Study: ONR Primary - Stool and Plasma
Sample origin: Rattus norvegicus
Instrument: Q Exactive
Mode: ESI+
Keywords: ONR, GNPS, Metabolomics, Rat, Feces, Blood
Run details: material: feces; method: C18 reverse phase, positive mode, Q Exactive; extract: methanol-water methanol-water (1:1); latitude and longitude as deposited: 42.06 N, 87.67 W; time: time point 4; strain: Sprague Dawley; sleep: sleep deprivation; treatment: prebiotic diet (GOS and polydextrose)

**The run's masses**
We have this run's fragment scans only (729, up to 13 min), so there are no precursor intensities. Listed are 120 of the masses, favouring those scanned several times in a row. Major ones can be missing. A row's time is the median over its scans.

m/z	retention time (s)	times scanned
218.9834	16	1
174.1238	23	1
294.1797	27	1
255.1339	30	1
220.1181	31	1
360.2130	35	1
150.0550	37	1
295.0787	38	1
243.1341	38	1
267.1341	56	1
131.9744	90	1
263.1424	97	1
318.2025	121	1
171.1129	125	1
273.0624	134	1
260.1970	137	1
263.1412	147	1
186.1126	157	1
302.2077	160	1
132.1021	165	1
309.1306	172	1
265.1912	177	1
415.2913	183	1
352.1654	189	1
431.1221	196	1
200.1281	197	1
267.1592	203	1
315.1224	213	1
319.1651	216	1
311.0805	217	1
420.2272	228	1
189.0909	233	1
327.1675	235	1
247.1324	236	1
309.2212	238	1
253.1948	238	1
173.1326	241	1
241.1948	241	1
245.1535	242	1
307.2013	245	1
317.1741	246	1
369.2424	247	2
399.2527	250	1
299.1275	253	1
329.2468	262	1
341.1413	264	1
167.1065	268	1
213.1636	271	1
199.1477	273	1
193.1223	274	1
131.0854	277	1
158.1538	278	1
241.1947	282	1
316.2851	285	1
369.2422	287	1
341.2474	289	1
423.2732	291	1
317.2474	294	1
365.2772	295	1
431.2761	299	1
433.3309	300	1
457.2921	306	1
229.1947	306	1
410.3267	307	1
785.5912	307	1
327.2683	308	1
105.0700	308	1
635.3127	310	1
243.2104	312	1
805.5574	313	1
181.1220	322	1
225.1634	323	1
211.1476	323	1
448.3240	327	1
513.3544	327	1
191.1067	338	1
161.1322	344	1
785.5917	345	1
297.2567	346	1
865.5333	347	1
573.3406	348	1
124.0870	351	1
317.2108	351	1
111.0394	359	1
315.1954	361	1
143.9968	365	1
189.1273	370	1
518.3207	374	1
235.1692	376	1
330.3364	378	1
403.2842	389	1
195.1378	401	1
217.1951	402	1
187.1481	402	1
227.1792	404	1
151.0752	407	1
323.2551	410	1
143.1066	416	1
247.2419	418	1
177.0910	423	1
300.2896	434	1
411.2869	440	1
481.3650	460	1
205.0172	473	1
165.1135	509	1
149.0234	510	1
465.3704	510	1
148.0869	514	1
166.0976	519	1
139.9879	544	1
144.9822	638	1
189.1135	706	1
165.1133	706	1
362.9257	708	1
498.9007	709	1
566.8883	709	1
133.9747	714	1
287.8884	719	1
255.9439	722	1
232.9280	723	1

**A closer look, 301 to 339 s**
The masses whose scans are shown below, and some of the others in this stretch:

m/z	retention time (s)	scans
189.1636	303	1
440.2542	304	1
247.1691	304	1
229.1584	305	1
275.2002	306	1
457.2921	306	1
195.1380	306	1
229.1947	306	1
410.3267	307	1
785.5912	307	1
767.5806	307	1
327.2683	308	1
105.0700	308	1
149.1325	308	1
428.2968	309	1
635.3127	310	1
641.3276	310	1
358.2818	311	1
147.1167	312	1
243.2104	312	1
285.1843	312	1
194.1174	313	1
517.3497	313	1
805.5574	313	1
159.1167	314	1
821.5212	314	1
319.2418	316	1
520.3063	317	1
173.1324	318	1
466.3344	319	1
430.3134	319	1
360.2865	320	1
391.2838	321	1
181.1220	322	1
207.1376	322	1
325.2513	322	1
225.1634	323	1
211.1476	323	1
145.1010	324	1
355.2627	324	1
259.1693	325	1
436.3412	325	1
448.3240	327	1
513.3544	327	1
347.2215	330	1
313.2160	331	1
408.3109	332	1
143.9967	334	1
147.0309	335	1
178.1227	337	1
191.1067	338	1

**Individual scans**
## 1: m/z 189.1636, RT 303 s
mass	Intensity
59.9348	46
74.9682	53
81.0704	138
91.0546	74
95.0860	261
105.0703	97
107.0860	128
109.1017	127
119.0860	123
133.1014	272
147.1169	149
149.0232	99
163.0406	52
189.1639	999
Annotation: The ion is C14H21+.
Peak formulas, by exact mass:
  81.0704 C6H9+ (loss of C8H12)
  91.0546 C7H7+ (loss of C7H14)
  95.0860 C7H11+ (loss of C7H10)
  105.0703 C8H9+ (loss of C6H12)
  107.0860 C8H11+ (loss of C6H10)
  109.1017 C8H13+ (loss of C6H8)
  119.0860 C9H11+ (loss of C5H10)
  133.1014 C10H13+ (loss of C4H8)
  147.1169 C11H15+ (loss of C3H6)
  189.1639 C14H21+ (precursor)

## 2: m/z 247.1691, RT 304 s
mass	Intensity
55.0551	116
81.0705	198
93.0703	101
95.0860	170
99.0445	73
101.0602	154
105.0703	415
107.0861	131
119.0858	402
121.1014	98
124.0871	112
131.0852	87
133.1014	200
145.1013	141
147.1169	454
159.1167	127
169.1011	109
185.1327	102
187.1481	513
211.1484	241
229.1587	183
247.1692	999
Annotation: The ion is C16H23O2+.
Peak formulas, by exact mass:
  55.0551 C4H7+ (loss of C12H16O2)
  81.0705 C6H9+ (loss of C10H14O2)
  93.0703 C7H9+ (loss of C9H14O2)
  95.0860 C7H11+ (loss of C9H12O2)
  99.0445 C5H7O2+ (loss of C11H16)
  101.0602 C5H9O2+ (loss of C11H14)
  105.0703 C8H9+ (loss of C8H14O2)
  107.0861 C8H11+ (loss of C8H12O2)
  119.0858 C9H11+ (loss of C7H12O2)
  121.1014 C9H13+ (loss of C7H10O2)
  131.0852 C10H11+ (loss of C6H12O2)
  133.1014 C10H13+ (loss of C6H10O2)
  145.1013 C11H13+ (loss of C5H10O2)
  147.1169 C11H15+ (loss of C5H8O2)
  159.1167 C12H15+ (loss of C4H8O2)
  169.1011 C13H13+
  185.1327 C14H17+ (loss of C2H6O2)
  187.1481 C14H19+ (loss of C2H4O2)
  211.1484 C16H19+ (loss of 2 H2O)
  229.1587 C16H21O+ (loss of H2O)
  247.1692 C16H23O2+ (precursor)

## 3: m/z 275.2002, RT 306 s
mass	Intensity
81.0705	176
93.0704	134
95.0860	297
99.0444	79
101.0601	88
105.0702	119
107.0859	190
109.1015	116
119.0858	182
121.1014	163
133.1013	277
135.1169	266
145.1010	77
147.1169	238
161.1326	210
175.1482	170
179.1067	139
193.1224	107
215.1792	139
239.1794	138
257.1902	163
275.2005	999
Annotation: The ion is C18H27O2+.
Peak formulas, by exact mass:
  81.0705 C6H9+ (loss of C12H18O2)
  93.0704 C7H9+ (loss of C11H18O2)
  95.0860 C7H11+ (loss of C11H16O2)
  99.0444 C5H7O2+ (loss of C13H20)
  101.0601 C5H9O2+ (loss of C13H18)
  105.0702 C8H9+ (loss of C10H18O2)
  107.0859 C8H11+ (loss of C10H16O2)
  109.1015 C8H13+ (loss of C10H14O2)
  119.0858 C9H11+ (loss of C9H16O2)
  121.1014 C9H13+ (loss of C9H14O2)
  133.1013 C10H13+ (loss of C8H14O2)
  135.1169 C10H15+ (loss of C8H12O2)
  145.1010 C11H13+ (loss of C7H14O2)
  147.1169 C11H15+ (loss of C7H12O2)
  161.1326 C12H17+ (loss of C6H10O2)
  175.1482 C13H19+ (loss of C5H8O2)
  179.1067 C11H15O2+ (loss of C7H12)
  193.1224 C12H17O2+ (loss of C6H10)
  215.1792 C16H23+ (loss of C2H4O2)
  239.1794 C18H23+ (loss of 2 H2O)
  257.1902 C18H25O+ (loss of H2O)
  275.2005 C18H27O2+ (precursor)

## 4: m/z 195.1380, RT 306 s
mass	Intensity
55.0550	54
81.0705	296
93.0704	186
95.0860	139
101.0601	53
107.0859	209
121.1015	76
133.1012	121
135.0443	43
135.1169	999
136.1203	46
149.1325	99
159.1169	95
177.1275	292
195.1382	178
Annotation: The ion is C12H19O2+. Likely class: Lactones.
Peak formulas, by exact mass:
  55.0550 C4H7+ (loss of C8H12O2)
  81.0705 C6H9+ (loss of C6H10O2)
  93.0704 C7H9+ (loss of C5H10O2)
  95.0860 C7H11+ (loss of C5H8O2)
  101.0601 C5H9O2+ (loss of C7H10)
  107.0859 C8H11+ (loss of C4H8O2)
  121.1015 C9H13+ (loss of C3H6O2)
  133.1012 C10H13+ (loss of C2H6O2)
  135.1169 C10H15+ (loss of C2H4O2)
  149.1325 C11H17+ (loss of CH2O2)
  159.1169 C12H15+ (loss of 2 H2O)
  177.1275 C12H17O+ (loss of H2O)
  195.1382 C12H19O2+ (precursor)

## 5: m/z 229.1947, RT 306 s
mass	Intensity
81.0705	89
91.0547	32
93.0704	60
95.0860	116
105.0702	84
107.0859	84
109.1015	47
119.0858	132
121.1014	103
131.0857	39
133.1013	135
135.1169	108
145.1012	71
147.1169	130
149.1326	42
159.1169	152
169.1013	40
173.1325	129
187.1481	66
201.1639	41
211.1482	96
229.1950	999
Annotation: The ion is C17H25+.
Peak formulas, by exact mass:
  81.0705 C6H9+ (loss of C11H16)
  91.0547 C7H7+ (loss of C10H18)
  93.0704 C7H9+ (loss of C10H16)
  95.0860 C7H11+ (loss of C10H14)
  105.0702 C8H9+ (loss of C9H16)
  107.0859 C8H11+ (loss of C9H14)
  109.1015 C8H13+ (loss of C9H12)
  119.0858 C9H11+ (loss of C8H14)
  121.1014 C9H13+ (loss of C8H12)
  131.0857 C10H11+ (loss of C7H14)
  133.1013 C10H13+ (loss of C7H12)
  135.1169 C10H15+ (loss of C7H10)
  145.1012 C11H13+ (loss of C6H12)
  147.1169 C11H15+ (loss of C6H10)
  149.1326 C11H17+ (loss of C6H8)
  159.1169 C12H15+ (loss of C5H10)
  173.1325 C13H17+ (loss of C4H8)
  187.1481 C14H19+ (loss of C3H6)
  201.1639 C15H21+ (loss of C2H4)
  229.1950 C17H25+ (precursor)

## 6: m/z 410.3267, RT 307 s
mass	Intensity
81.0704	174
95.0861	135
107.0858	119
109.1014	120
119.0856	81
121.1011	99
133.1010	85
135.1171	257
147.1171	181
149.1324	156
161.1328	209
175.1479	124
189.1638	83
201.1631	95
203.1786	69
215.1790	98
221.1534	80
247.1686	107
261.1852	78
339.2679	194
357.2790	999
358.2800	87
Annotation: Likely Deoxycholic acid, CC(CCC(=O)O)C1CCC2C3CCC4CC(O)CCC4(C)C3CC(O)C12C or a close isomer (C24H40O4, [M+NH4]+). Likely class: Steroids and steroid derivatives.
Chance of each structure for C24H40O4 [M+NH4]+:
  Deoxycholic acid, CC(CCC(=O)O)C1CCC2C3CCC4CC(O)CCC4(C)C3CC(O)C12C (26%)
  Hyodeoxycholic acid, CC(CCC(=O)O)C1CCC2C3CC(O)C4CC(O)CCC4(C)C3CCC12C (8%)
  ChenoDeoxyCholic acid, CC(CCC(=O)O)C1CCC2C3C(O)CC4CC(O)CCC4(C)C3CCC12C (8%)
  CC(CCC(=O)O)C1CCC2C3CCC4CC(O)CCC4(C)C3C(O)CC12C (4%)
  11beta,12beta-Dihydroxy-5beta-cholan-24-oic Acid, CC(CCC(=O)O)C1CCC2C3CCC4CCCCC4(C)C3C(O)C(O)C12C (4%)
  other (50%)
Peak formulas, by exact mass:
  81.0704 C6H9+
  95.0861 C7H11+
  107.0858 C8H11+
  109.1014 C8H13+
  119.0856 C9H11+
  121.1011 C9H13+
  133.1010 C10H13+
  135.1171 C10H15+
  147.1171 C11H15+
  149.1324 C11H17+
  161.1328 C12H17+
  175.1479 C13H19+
  189.1638 C14H21+
  215.1790 C16H23+
  221.1534 C14H21O2+ (loss of C10H23NO2)
  339.2679 C24H35O+
  357.2790 C24H37O2+ (loss of 2 H2O + NH3)

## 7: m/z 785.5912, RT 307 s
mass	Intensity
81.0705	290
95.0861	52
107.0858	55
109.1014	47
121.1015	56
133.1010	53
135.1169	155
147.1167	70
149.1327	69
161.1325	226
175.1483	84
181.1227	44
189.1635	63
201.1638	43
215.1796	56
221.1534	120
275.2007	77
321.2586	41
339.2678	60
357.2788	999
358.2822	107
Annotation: Appears at about the same time as scan 6, and the two masses fit one molecule, C24H40O4, as [M+NH4]+ there and [2M+H]+ here. The ion is then C48H81O8+.
Peak formulas, by exact mass:
  81.0705 C6H9+
  95.0861 C7H11+
  107.0858 C8H11+
  109.1014 C8H13+
  121.1015 C9H13+
  133.1010 C10H13+
  135.1169 C10H15+
  147.1167 C11H15+
  149.1327 C11H17+
  161.1325 C12H17+
  175.1483 C13H19+
  181.1227 C11H17O2+
  189.1635 C14H21+
  201.1638 C15H21+
  215.1796 C16H23+
  221.1534 C14H21O2+
  275.2007 C18H27O2+
  321.2586 C24H33+
  339.2678 C24H35O+
  357.2788 C24H37O2+

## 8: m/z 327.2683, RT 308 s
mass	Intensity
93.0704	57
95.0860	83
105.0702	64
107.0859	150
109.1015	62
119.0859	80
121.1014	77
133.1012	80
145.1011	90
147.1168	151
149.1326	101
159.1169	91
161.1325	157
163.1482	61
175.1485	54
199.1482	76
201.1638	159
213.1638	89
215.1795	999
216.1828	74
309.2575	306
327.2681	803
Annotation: The ion is C23H35O+. Likely class: Steroids and steroid derivatives.
Chance of each structure for C23H34O [M+H]+:
  C=C1C=CCC23CCC4C(CCC5CC(O)CCC54C)C2CCC13 (7%)
  C#CC(C)C1CCC2C3CC=C4CC(O)CCC4(C)C3CCC12C (6%)
  CC1CC(O)CC2CCC3=C4CCC5CCCCC5C4=CCC3C12 (3%)
  other (84%)
Peak formulas, by exact mass:
  93.0704 C7H9+
  95.0860 C7H11+
  105.0702 C8H9+
  107.0859 C8H11+
  109.1015 C8H13+
  119.0859 C9H11+
  121.1014 C9H13+
  133.1012 C10H13+ (loss of C13H22O)
  145.1011 C11H13+ (loss of C12H22O)
  147.1168 C11H15+ (loss of C12H20O)
  149.1326 C11H17+ (loss of C12H18O)
  159.1169 C12H15+ (loss of C11H20O)
  161.1325 C12H17+ (loss of C11H18O)
  163.1482 C12H19+ (loss of C11H16O)
  175.1485 C13H19+ (loss of C10H16O)
  199.1482 C15H19+ (loss of C8H16O)
  201.1638 C15H21+ (loss of C8H14O)
  213.1638 C16H21+ (loss of C7H14O)
  215.1795 C16H23+ (loss of C7H12O)
  309.2575 C23H33+ (loss of H2O)
  327.2681 C23H35O+ (precursor)

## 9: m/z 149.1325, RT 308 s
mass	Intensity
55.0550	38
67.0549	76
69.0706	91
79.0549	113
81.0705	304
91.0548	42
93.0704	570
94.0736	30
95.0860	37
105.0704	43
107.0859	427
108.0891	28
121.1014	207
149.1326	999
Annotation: The ion is C11H17+.
Peak formulas, by exact mass:
  55.0550 C4H7+ (loss of C7H10)
  67.0549 C5H7+ (loss of C6H10)
  69.0706 C5H9+ (loss of C6H8)
  79.0549 C6H7+ (loss of C5H10)
  81.0705 C6H9+ (loss of C5H8)
  91.0548 C7H7+ (loss of C4H10)
  93.0704 C7H9+ (loss of C4H8)
  95.0860 C7H11+ (loss of C4H6)
  105.0704 C8H9+ (loss of C3H8)
  107.0859 C8H11+ (loss of C3H6)
  121.1014 C9H13+ (loss of C2H4)
  149.1326 C11H17+ (precursor)

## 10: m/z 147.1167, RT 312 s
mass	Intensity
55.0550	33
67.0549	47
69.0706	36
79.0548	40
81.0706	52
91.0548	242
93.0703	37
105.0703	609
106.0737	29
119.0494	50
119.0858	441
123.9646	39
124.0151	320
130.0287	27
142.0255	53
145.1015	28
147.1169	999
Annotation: The ion is C11H15+.
Peak formulas, by exact mass:
  55.0550 C4H7+ (loss of C7H8)
  67.0549 C5H7+ (loss of C6H8)
  69.0706 C5H9+ (loss of C6H6)
  79.0548 C6H7+ (loss of C5H8)
  81.0706 C6H9+ (loss of C5H6)
  91.0548 C7H7+ (loss of C4H8)
  93.0703 C7H9+ (loss of C4H6)
  105.0703 C8H9+ (loss of C3H6)
  119.0858 C9H11+ (loss of C2H4)
  147.1169 C11H15+ (precursor)

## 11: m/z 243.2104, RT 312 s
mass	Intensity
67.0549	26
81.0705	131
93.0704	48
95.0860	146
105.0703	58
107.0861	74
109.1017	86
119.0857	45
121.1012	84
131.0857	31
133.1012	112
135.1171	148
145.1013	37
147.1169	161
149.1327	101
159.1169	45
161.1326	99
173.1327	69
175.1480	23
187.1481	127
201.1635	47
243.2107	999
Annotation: The ion is C18H27+.
Peak formulas, by exact mass:
  67.0549 C5H7+ (loss of C13H20)
  81.0705 C6H9+ (loss of C12H18)
  93.0704 C7H9+ (loss of C11H18)
  95.0860 C7H11+ (loss of C11H16)
  105.0703 C8H9+ (loss of C10H18)
  107.0861 C8H11+ (loss of C10H16)
  109.1017 C8H13+ (loss of C10H14)
  119.0857 C9H11+ (loss of C9H16)
  121.1012 C9H13+ (loss of C9H14)
  131.0857 C10H11+ (loss of C8H16)
  133.1012 C10H13+ (loss of C8H14)
  135.1171 C10H15+ (loss of C8H12)
  145.1013 C11H13+ (loss of C7H14)
  147.1169 C11H15+ (loss of C7H12)
  149.1327 C11H17+ (loss of C7H10)
  159.1169 C12H15+ (loss of C6H12)
  161.1326 C12H17+ (loss of C6H10)
  173.1327 C13H17+ (loss of C5H10)
  175.1480 C13H19+ (loss of C5H8)
  187.1481 C14H19+ (loss of C4H8)
  201.1635 C15H21+ (loss of C3H6)
  243.2107 C18H27+ (precursor)

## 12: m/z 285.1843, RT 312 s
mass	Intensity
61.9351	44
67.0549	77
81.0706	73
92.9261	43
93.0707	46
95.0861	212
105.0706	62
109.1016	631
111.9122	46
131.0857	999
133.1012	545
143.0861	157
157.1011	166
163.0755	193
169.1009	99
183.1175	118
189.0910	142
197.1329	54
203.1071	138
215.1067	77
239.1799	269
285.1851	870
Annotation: The ion is C19H25O2+.
Peak formulas, by exact mass:
  67.0549 C5H7+
  81.0706 C6H9+
  93.0707 C7H9+ (loss of C12H16O2)
  95.0861 C7H11+ (loss of C12H14O2)
  105.0706 C8H9+ (loss of C11H16O2)
  109.1016 C8H13+ (loss of C11H12O2)
  131.0857 C10H11+ (loss of C9H14O2)
  133.1012 C10H13+ (loss of C9H12O2)
  143.0861 C11H11+ (loss of C8H14O2)
  157.1011 C12H13+ (loss of C7H12O2)
  163.0755 C10H11O2+ (loss of C9H14)
  169.1009 C13H13+ (loss of C6H12O2)
  183.1175 C14H15+ (loss of C5H10O2)
  189.0910 C12H13O2+ (loss of C7H12)
  197.1329 C15H17+ (loss of C4H8O2)
  203.1071 C13H15O2+ (loss of C6H10)
  215.1067 C14H15O2+ (loss of C5H10)
  239.1799 C18H23+ (loss of CH2O2)
  285.1851 C19H25O2+ (precursor)

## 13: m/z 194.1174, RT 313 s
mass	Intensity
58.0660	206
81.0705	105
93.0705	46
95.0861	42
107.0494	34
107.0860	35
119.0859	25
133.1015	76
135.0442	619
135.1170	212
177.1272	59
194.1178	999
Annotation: The ion is C11H16NO2+.
Peak formulas, by exact mass:
  58.0660 C3H8N+ (loss of C8H8O2)
  81.0705 C6H9+ (loss of C5H7NO2)
  93.0705 C7H9+ (loss of C4H7NO2)
  95.0861 C7H11+ (loss of C4H5NO2)
  107.0494 C7H7O+ (loss of C4H9NO)
  107.0860 C8H11+ (loss of C3H5NO2)
  119.0859 C9H11+ (loss of C2H5NO2)
  133.1015 C10H13+ (loss of CH3NO2)
  135.0442 C8H7O2+ (loss of C3H9N)
  135.1170 C10H15+ (loss of CHNO2)
  194.1178 C11H16NO2+ (precursor)

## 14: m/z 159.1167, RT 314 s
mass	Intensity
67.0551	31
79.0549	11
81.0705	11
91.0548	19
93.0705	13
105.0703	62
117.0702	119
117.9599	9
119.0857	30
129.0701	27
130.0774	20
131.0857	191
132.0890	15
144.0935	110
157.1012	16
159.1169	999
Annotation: The ion is C12H15+.
Peak formulas, by exact mass:
  67.0551 C5H7+ (loss of C7H8)
  79.0549 C6H7+ (loss of C6H8)
  81.0705 C6H9+ (loss of C6H6)
  91.0548 C7H7+ (loss of C5H8)
  93.0705 C7H9+ (loss of C5H6)
  105.0703 C8H9+ (loss of C4H6)
  117.0702 C9H9+ (loss of C3H6)
  119.0857 C9H11+ (loss of C3H4)
  129.0701 C10H9+ (loss of C2H6)
  130.0774 C10H10+•
  131.0857 C10H11+ (loss of C2H4)
  144.0935 C11H12+•
  159.1169 C12H15+ (precursor)

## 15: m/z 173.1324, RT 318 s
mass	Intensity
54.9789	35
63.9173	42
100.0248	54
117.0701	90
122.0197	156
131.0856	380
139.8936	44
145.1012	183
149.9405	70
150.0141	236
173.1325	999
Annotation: The ion is C13H17+.
Chance of each structure for C13H18O [M+H-H2O]+:
  1,4,4-trimethyl-2,3-dihydronaphthalen-1-ol, CC1(C)CCC(C)(O)c2ccccc21 (8%)
  2-(5,6,7,8-tetrahydronaphthalen-2-yl)propan-2-ol, CC(C)(O)c1ccc2c(c1)CCCC2 (4%)
  2-(5,6,7,8-tetrahydronaphthalen-1-yl)propan-2-ol, CC(C)(O)c1cccc2c1CCCC2 (3%)
  other (85%)
Peak formulas, by exact mass:
  117.0701 C9H9+ (loss of C4H8)
  131.0856 C10H11+ (loss of C3H6)
  145.1012 C11H13+ (loss of C2H4)
  173.1325 C13H17+ (precursor)

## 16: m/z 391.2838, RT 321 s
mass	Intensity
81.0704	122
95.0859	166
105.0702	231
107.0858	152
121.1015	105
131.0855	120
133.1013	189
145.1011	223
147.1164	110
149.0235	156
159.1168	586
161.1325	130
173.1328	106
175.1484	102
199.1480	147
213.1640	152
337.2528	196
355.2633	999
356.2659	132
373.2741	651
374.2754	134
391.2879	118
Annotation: The ion is C24H39O4+. Likely class: Steroids and steroid derivatives.
Peak formulas, by exact mass:
  81.0704 C6H9+
  95.0859 C7H11+
  105.0702 C8H9+
  107.0858 C8H11+
  121.1015 C9H13+
  131.0855 C10H11+
  133.1013 C10H13+
  145.1011 C11H13+
  147.1164 C11H15+
  149.0235 C8H5O3+
  159.1168 C12H15+
  161.1325 C12H17+
  173.1328 C13H17+
  175.1484 C13H19+
  199.1480 C15H19+ (loss of C9H20O4)
  213.1640 C16H21+ (loss of C8H18O4)
  337.2528 C24H33O+ (loss of 3 H2O)
  355.2633 C24H35O2+ (loss of 2 H2O)
  373.2741 C24H37O3+ (loss of H2O)
  391.2879 C24H39O4+ (precursor)

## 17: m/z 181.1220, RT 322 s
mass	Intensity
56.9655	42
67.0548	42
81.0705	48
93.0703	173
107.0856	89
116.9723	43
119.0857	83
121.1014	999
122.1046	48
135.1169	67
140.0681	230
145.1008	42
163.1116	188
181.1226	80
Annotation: The ion is C11H17O2+.
Peak formulas, by exact mass:
  67.0548 C5H7+ (loss of C6H10O2)
  81.0705 C6H9+ (loss of C5H8O2)
  93.0703 C7H9+ (loss of C4H8O2)
  107.0856 C8H11+ (loss of C3H6O2)
  119.0857 C9H11+ (loss of C2H6O2)
  121.1014 C9H13+ (loss of C2H4O2)
  135.1169 C10H15+ (loss of CH2O2)
  145.1008 C11H13+ (loss of 2 H2O)
  163.1116 C11H15O+ (loss of H2O)
  181.1226 C11H17O2+ (precursor)

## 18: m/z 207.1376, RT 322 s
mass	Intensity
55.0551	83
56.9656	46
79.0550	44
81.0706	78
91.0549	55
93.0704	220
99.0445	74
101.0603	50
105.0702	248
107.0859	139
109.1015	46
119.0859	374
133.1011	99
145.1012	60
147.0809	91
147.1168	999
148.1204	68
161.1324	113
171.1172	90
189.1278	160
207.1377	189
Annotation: The ion is C13H19O2+.
Peak formulas, by exact mass:
  55.0551 C4H7+ (loss of C9H12O2)
  79.0550 C6H7+ (loss of C7H12O2)
  81.0706 C6H9+ (loss of C7H10O2)
  91.0549 C7H7+ (loss of C6H12O2)
  93.0704 C7H9+ (loss of C6H10O2)
  99.0445 C5H7O2+ (loss of C8H12)
  101.0603 C5H9O2+ (loss of C8H10)
  105.0702 C8H9+ (loss of C5H10O2)
  107.0859 C8H11+ (loss of C5H8O2)
  109.1015 C8H13+ (loss of C5H6O2)
  119.0859 C9H11+ (loss of C4H8O2)
  133.1011 C10H13+ (loss of C3H6O2)
  145.1012 C11H13+ (loss of C2H6O2)
  147.0809 C10H11O+ (loss of C3H8O)
  147.1168 C11H15+ (loss of C2H4O2)
  161.1324 C12H17+ (loss of CH2O2)
  171.1172 C13H15+ (loss of 2 H2O)
  189.1278 C13H17O+ (loss of H2O)
  207.1377 C13H19O2+ (precursor)

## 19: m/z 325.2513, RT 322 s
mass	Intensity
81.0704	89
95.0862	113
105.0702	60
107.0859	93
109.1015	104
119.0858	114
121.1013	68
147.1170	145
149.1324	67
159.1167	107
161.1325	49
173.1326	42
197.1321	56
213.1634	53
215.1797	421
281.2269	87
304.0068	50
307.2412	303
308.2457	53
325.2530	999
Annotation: The ion is C23H33O+.
Peak formulas, by exact mass:
  81.0704 C6H9+
  95.0862 C7H11+
  105.0702 C8H9+
  107.0859 C8H11+
  109.1015 C8H13+
  119.0858 C9H11+
  121.1013 C9H13+
  147.1170 C11H15+ (loss of C12H18O)
  149.1324 C11H17+ (loss of C12H16O)
  159.1167 C12H15+ (loss of C11H18O)
  161.1325 C12H17+ (loss of C11H16O)
  173.1326 C13H17+ (loss of C10H16O)
  197.1321 C15H17+ (loss of C8H16O)
  213.1634 C16H21+ (loss of C7H12O)
  215.1797 C16H23+ (loss of C7H10O)
  281.2269 C21H29+ (loss of C2H4O)
  325.2530 C23H33O+ (precursor)

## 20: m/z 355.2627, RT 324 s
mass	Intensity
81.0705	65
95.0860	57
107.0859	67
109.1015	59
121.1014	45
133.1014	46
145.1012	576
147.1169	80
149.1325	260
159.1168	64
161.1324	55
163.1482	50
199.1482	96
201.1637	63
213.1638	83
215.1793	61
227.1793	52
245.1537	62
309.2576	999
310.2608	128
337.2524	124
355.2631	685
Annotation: The ion is C24H35O2+. Likely class: Steroids and steroid derivatives. Possibly formed in the source.
Peak formulas, by exact mass:
  81.0705 C6H9+
  95.0860 C7H11+
  107.0859 C8H11+
  109.1015 C8H13+
  121.1014 C9H13+
  133.1014 C10H13+
  145.1012 C11H13+
  147.1169 C11H15+
  149.1325 C11H17+
  159.1168 C12H15+ (loss of C12H20O2)
  161.1324 C12H17+ (loss of C12H18O2)
  163.1482 C12H19+ (loss of C12H16O2)
  199.1482 C15H19+ (loss of C9H16O2)
  201.1637 C15H21+ (loss of C9H14O2)
  213.1638 C16H21+ (loss of C8H14O2)
  215.1793 C16H23+ (loss of C8H12O2)
  227.1793 C17H23+ (loss of C7H12O2)
  245.1537 C16H21O2+ (loss of C8H14)
  309.2576 C23H33+ (loss of CH2O2)
  337.2524 C24H33O+ (loss of H2O)
  355.2631 C24H35O2+ (precursor)

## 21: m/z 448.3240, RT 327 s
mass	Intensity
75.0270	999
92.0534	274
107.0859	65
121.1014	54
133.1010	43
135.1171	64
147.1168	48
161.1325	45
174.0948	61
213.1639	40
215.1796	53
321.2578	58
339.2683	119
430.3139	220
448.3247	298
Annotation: Level 3: related to the [M+H-H2O]+ ion of Met-HDCA, CSCCC(NC(=O)CCC(C)C1CCC2C3CC(O)C4CC(O)CCC4(C)C3CCC12C)C(=O)O, with -C2H2O2 (-58.0055 Da). That gives C27H46NO2S+. The link is tentative.
Peak formulas, by exact mass:
  75.0270 C3H7S+
  92.0534 C3H10NS+
  107.0859 C8H11+
  121.1014 C9H13+
  133.1010 C10H13+
  135.1171 C10H15+
  147.1168 C11H15+
  161.1325 C12H17+
  174.0948 C8H16NOS+
  213.1639 C16H21+
  215.1796 C16H23+
  321.2578 C24H33+
  339.2683 C24H35O+
  430.3139 C27H44NOS+ (loss of H2O)
  448.3247 C27H46NO2S+ (precursor)

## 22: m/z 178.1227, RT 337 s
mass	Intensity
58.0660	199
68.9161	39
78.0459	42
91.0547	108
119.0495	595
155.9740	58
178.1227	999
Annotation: The ion is C11H16NO+.
Chance of each structure for C11H16NO [M]+:
  (3-formylphenyl)methyl-trimethylazanium, C[N+](C)(C)Cc1cccc(C=O)c1 (34%)
  (2-formylphenyl)methyl-trimethylazanium, C[N+](C)(C)Cc1ccccc1C=O (27%)
  trimethyl(phenacyl)azanium, C[N+](C)(C)CC(=O)c1ccccc1 (16%)
  (4-formylphenyl)methyl-trimethylazanium, C[N+](C)(C)Cc1ccc(C=O)cc1 (4%)
  other (19%)
Peak formulas, by exact mass:
  58.0660 C3H8N+ (loss of C8H8O)
  91.0547 C7H7+ (loss of C4H9NO)
  119.0495 C8H7O+ (loss of C3H9N)
  178.1227 C11H16NO+ (precursor)

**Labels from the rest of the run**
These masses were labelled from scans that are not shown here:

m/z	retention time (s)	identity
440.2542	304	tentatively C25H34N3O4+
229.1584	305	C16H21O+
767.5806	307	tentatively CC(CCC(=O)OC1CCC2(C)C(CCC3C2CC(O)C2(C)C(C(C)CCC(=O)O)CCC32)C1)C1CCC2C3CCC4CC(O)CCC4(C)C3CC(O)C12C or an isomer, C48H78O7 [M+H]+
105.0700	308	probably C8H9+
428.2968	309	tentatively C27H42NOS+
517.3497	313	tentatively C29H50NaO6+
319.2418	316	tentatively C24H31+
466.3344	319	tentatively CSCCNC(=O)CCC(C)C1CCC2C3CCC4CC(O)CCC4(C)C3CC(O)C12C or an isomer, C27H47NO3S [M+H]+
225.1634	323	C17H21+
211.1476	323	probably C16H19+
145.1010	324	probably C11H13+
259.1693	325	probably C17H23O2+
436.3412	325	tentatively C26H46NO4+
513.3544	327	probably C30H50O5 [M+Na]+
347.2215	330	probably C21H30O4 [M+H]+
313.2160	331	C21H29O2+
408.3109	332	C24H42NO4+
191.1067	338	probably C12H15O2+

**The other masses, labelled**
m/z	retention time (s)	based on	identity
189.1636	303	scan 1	C14H21+
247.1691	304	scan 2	C16H23O2+
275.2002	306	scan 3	C18H27O2+
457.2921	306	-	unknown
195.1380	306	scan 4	C12H19O2+
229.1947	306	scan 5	C17H25+
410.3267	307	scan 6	likely Deoxycholic acid or an isomer, C24H40O4 [M+NH4]+
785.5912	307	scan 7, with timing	probably [2M+H]+ of the molecule that gives 410.3267 (likely Deoxycholic acid or an isomer)
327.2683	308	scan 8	C23H35O+
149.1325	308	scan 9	C11H17+
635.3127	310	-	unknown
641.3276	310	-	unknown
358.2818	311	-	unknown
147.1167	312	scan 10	C11H15+
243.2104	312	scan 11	C18H27+
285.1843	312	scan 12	C19H25O2+
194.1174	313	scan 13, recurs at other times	C11H16NO2+ (perhaps background, or a peak's tail)
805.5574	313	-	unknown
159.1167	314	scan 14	C12H15+
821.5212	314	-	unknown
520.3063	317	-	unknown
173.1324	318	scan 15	C13H17+
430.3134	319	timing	probably [M+H-2H2O]+ of the molecule that gives 466.3344 (C27H47NO3S)
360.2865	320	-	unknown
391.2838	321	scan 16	C24H39O4+
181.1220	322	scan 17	C11H17O2+
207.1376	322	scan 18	C13H19O2+
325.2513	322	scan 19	C23H33O+
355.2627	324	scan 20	C24H35O2+
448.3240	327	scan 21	C27H46NO2S+
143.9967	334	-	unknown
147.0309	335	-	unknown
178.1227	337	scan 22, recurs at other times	C11H16NO+ (perhaps background, or a peak's tail)

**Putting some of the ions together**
- At 307 s, 2 masses probably come from one molecule, likely Deoxycholic acid or an isomer (C24H40O4): 410.3267 [M+NH4]+ and 785.5912 [2M+H]+.
- At 319 s, 2 masses probably come from one molecule, tentatively CSCCNC(=O)CCC(C)C1CCC2C3CCC4CC(O)CCC4(C)C3CC(O)C12C or an isomer (C27H47NO3S): 466.3344 [M+H]+ and 430.3134 [M+H-2H2O]+.